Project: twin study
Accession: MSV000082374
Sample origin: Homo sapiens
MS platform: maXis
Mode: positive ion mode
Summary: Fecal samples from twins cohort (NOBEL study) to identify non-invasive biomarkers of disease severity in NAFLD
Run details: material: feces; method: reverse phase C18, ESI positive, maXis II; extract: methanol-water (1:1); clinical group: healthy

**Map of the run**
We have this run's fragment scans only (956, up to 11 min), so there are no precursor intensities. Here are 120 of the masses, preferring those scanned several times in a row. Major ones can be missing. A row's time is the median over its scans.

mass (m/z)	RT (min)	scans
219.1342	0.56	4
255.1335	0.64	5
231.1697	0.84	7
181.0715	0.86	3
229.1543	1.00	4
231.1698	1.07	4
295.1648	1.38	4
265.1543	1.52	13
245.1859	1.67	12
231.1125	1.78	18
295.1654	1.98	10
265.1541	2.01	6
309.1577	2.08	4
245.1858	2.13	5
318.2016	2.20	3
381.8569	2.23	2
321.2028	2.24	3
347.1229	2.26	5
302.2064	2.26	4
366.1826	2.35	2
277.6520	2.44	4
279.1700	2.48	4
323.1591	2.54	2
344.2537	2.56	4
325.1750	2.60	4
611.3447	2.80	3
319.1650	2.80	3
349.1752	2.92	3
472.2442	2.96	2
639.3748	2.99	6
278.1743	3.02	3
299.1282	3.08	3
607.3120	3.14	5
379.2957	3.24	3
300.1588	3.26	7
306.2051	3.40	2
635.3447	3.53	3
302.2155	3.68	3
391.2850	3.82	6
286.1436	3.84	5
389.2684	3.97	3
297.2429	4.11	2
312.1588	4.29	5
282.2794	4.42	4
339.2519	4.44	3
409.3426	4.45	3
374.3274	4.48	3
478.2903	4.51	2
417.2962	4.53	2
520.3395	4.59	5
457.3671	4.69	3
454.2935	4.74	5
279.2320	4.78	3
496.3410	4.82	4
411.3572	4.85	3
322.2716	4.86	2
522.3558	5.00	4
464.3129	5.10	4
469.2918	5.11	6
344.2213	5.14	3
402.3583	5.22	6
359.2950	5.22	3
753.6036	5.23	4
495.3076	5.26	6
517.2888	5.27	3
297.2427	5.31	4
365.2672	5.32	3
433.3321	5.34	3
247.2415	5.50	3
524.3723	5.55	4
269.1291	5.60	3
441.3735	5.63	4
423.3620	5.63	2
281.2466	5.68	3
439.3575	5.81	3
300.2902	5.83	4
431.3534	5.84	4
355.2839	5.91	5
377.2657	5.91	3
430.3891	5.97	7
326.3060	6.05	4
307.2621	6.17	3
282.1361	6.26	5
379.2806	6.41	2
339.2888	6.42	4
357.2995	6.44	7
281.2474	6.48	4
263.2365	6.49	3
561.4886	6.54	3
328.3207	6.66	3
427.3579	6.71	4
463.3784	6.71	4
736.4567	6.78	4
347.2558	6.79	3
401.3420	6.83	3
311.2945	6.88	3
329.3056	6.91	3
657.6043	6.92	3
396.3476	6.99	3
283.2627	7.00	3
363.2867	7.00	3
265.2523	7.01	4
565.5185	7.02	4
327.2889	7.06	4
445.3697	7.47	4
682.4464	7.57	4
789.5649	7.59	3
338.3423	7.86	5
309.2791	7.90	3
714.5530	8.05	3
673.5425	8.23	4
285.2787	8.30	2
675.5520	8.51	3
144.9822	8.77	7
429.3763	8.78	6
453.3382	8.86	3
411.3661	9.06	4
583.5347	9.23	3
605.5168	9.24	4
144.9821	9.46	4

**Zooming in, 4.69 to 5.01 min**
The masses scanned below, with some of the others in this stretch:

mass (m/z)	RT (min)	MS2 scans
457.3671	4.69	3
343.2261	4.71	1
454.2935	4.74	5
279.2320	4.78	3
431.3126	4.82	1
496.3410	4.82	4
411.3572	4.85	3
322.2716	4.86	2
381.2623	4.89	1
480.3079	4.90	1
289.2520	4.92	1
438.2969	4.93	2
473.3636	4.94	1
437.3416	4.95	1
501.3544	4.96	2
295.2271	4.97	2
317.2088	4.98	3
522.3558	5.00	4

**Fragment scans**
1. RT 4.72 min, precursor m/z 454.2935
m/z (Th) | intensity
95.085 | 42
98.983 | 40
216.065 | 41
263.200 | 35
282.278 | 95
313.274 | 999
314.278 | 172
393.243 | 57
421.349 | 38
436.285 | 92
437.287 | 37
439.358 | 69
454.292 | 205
[M+H]+ of LPE 16:0, C21H44NO7P (rule-based lipid annotation).

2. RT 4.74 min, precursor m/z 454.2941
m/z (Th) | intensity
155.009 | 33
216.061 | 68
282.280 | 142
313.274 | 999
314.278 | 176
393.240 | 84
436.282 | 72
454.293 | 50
Assigned ions: 436.282 C21H43NO6P+, 393.240 C19H38O6P+. [M+H]+ of LPE 16:0, C21H44NO7P (rule-based lipid annotation).

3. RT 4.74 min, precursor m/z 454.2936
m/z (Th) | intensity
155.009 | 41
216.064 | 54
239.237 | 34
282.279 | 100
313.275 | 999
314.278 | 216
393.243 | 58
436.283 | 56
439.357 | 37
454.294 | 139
Fragment formulas: 436.283 C21H43NO6P+, 282.279 C18H36NO+. Lipid: LPE 16:0 (C21H44NO7P, [M+H]+).

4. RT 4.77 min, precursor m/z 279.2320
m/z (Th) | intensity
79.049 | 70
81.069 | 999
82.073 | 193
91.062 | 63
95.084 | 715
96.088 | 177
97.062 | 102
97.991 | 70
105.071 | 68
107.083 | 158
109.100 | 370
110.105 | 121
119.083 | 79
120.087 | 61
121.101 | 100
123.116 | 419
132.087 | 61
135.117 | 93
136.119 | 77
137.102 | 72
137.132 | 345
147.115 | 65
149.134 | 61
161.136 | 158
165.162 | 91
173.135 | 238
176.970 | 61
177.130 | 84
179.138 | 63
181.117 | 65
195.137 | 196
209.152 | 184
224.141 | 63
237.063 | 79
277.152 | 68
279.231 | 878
Fragment formulas: 123.116 C9H15+, 95.084 C7H11+, 81.069 C6H9+. Likely the lipid FA 18:3 (C18H30O2, [M+H]+).

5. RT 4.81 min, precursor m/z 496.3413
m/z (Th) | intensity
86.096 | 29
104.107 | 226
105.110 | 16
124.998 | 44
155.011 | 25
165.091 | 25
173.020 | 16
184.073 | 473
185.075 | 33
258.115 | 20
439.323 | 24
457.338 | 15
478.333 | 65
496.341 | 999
Peaks explained: 184.073 C5H15NO4P+, 165.091 C10H13O2+, 104.107 C5H14NO+, 86.096 C5H12N+. Lipid: LPC 16:0 (C24H50NO7P, [M+H]+).

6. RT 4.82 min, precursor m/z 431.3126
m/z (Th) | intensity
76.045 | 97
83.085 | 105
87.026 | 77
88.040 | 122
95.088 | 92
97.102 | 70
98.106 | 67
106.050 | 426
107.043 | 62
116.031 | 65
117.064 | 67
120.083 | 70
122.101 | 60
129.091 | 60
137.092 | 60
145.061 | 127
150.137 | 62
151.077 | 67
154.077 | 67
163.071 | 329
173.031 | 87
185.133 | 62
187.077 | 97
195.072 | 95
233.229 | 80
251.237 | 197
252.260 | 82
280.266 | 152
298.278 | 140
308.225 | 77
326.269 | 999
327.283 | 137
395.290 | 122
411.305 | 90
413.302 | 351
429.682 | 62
Fragment formulas: 326.269 C19H36NO3+, 106.050 C3H8NO3+. Tentative composition C22H43N2O6+.

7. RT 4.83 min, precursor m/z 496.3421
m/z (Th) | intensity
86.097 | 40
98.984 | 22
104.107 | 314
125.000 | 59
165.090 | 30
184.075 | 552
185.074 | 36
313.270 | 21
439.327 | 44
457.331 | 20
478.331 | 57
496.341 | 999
Peaks explained: 104.107 C5H14NO+, 86.097 C5H12N+. C24H50NO7P, seen as [M+H]+: LPC 16:0.

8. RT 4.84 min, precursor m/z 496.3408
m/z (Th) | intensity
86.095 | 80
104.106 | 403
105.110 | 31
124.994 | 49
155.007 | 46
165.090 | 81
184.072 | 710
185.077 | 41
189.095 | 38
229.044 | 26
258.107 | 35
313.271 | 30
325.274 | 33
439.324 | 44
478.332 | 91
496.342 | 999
Fragment formulas: 184.072 C5H15NO4P+, 104.106 C5H14NO+. Level 3: LPC 16:0 | C24H50NO7P | [M+H]+. Branching and the place of the chain on the backbone are not determined.

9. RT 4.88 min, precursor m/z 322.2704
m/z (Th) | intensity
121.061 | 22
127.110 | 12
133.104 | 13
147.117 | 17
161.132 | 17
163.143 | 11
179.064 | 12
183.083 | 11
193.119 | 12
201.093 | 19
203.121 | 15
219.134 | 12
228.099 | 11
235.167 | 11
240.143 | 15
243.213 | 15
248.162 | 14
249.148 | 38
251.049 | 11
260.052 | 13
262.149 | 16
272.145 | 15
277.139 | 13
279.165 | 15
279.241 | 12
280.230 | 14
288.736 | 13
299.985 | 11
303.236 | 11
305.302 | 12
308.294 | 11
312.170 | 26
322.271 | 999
Tentative composition C18H37NNaO2+. This ion alone may not settle the call.

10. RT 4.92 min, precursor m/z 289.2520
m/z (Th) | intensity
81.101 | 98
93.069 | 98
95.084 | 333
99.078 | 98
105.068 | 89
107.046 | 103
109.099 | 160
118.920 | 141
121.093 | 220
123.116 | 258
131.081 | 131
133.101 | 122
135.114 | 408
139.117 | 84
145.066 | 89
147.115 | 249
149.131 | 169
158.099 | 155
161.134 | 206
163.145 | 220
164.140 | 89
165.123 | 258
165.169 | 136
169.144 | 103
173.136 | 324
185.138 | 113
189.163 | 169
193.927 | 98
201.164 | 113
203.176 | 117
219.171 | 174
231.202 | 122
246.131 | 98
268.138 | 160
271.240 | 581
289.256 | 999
Precursor loses H2O to 271.240. Fragments with one fitting formula: 133.101 C10H13+, 123.116 C9H15+, 93.069 C7H9+.

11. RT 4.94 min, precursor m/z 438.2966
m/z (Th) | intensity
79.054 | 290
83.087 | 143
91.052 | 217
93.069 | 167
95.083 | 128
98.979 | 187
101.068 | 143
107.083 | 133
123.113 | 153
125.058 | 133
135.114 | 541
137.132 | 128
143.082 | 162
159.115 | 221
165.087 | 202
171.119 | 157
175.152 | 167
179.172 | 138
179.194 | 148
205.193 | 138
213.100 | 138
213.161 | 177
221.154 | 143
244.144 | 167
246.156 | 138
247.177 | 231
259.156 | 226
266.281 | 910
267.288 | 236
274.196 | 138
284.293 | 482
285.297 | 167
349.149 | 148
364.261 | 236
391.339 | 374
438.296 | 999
Ion formula C21H45NO6P+; adduct and structure open. A better scan would help confirm this.

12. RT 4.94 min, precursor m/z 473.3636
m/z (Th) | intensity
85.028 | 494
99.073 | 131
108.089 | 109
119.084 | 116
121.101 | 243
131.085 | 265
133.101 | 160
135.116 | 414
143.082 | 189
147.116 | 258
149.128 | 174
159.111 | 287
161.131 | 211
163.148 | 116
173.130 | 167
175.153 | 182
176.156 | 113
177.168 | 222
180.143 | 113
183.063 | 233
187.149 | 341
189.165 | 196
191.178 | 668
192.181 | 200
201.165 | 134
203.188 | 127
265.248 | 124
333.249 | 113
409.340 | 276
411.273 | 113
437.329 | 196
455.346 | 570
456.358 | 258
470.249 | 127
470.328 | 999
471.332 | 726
Fragment formulas: 191.178 C14H23+, 135.116 C10H15+, 131.085 C10H11+, 85.028 C4H5O2+. Ion formula C30H49O4+; adduct and structure open. Much of the strong signal is not assigned to this ion.

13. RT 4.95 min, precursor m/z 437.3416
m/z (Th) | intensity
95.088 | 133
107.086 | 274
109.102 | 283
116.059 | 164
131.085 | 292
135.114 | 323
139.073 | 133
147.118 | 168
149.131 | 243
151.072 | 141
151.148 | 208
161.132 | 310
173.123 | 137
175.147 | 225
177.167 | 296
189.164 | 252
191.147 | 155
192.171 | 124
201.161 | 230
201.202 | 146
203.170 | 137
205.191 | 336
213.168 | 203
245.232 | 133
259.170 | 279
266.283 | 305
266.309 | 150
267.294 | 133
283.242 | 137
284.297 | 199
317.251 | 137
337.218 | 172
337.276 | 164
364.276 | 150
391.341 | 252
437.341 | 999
Fragments: 259.170 C17H23O2+, 189.164 C14H21+, 161.132 C12H17+, 131.085 C10H11+, 109.102 C8H13+, 107.086 C8H11+. Ion formula C30H45O2+; adduct and structure open. Much of the strong signal is not assigned to this ion.

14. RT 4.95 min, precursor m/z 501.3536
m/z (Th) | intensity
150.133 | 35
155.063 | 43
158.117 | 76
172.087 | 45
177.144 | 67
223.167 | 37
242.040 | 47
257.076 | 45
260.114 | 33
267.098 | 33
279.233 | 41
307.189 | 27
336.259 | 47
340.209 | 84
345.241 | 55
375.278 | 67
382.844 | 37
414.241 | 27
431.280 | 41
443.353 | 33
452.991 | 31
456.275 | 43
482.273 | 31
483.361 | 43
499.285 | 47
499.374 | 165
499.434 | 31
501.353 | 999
Tentative composition C29H50NaO5+. This ion alone may not settle the call.

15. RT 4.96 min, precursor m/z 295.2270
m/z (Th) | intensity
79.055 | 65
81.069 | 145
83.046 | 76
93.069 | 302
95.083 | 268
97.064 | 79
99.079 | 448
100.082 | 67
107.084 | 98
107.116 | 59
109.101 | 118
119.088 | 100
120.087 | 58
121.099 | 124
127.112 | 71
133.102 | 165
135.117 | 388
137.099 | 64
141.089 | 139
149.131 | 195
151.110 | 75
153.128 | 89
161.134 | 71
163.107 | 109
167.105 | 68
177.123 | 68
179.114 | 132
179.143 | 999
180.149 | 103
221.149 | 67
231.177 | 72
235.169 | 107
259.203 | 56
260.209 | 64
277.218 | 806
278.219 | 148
A weak lead: FA 18:3;O, C18H30O3, [M+H]+. A better scan would help confirm this.

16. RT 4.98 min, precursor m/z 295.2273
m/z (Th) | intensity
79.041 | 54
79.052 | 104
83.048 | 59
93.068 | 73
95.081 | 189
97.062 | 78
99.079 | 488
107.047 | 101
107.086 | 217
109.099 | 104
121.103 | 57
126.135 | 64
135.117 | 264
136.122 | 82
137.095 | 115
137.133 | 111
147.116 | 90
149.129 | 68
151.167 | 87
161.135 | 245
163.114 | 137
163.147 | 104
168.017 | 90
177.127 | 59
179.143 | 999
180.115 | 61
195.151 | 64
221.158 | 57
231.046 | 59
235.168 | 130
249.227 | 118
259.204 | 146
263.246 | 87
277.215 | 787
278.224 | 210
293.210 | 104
Fragment formulas: 277.215 C18H29O2+, 259.204 C18H27O+, 179.143 C12H19O+, 135.117 C10H15+, 107.086 C8H11+, 99.079 C6H11O+. Ion C18H31O3+, likely [M+H]+ of C18H30O3; structure open.

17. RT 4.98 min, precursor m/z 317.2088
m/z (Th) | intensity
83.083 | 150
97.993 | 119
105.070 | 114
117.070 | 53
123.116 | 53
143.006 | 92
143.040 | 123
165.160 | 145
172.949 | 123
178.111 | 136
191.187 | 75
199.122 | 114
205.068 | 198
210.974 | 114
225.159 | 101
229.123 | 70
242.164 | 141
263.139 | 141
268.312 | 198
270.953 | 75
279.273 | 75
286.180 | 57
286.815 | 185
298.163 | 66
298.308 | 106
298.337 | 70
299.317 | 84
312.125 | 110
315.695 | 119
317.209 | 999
Appears at about the same time as scan 15, and the two masses fit one molecule, C18H30O3, as [M+H]+ there and [M+Na]+ here. The ion is then C18H30NaO3+.

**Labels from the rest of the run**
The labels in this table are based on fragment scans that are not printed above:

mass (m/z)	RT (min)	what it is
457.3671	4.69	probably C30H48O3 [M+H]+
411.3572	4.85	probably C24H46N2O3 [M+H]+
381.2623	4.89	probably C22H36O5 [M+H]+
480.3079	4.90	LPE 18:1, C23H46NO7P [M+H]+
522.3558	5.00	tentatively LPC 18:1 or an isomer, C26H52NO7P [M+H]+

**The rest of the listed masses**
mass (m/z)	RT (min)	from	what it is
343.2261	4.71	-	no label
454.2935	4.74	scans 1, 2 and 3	LPE 16:0, C21H44NO7P [M+H]+
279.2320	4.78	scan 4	likely FA 18:3, C18H30O2 [M+H]+
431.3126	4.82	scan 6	tentatively C22H43N2O6+
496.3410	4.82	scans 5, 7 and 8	LPC 16:0, C24H50NO7P [M+H]+
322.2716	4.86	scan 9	tentatively C18H37NNaO2+
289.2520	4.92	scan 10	no label
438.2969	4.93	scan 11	probably C21H45NO6P+
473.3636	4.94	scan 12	probably C30H49O4+ (the spectrum may be mixed)
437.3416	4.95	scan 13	probably C30H45O2+ (the spectrum may be mixed)
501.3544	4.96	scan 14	tentatively C29H50NaO5+
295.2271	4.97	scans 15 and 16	tentatively FA 18:3;O, C18H30O3 [M+H]+
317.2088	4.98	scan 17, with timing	probably [M+Na]+ of the molecule that gives 295.2271 (tentatively FA 18:3;O)

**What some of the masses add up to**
- At 4.97 min, 2 masses probably come from one molecule, tentatively FA 18:3;O (C18H30O3): 295.2271 [M+H]+ and 317.2088 [M+Na]+.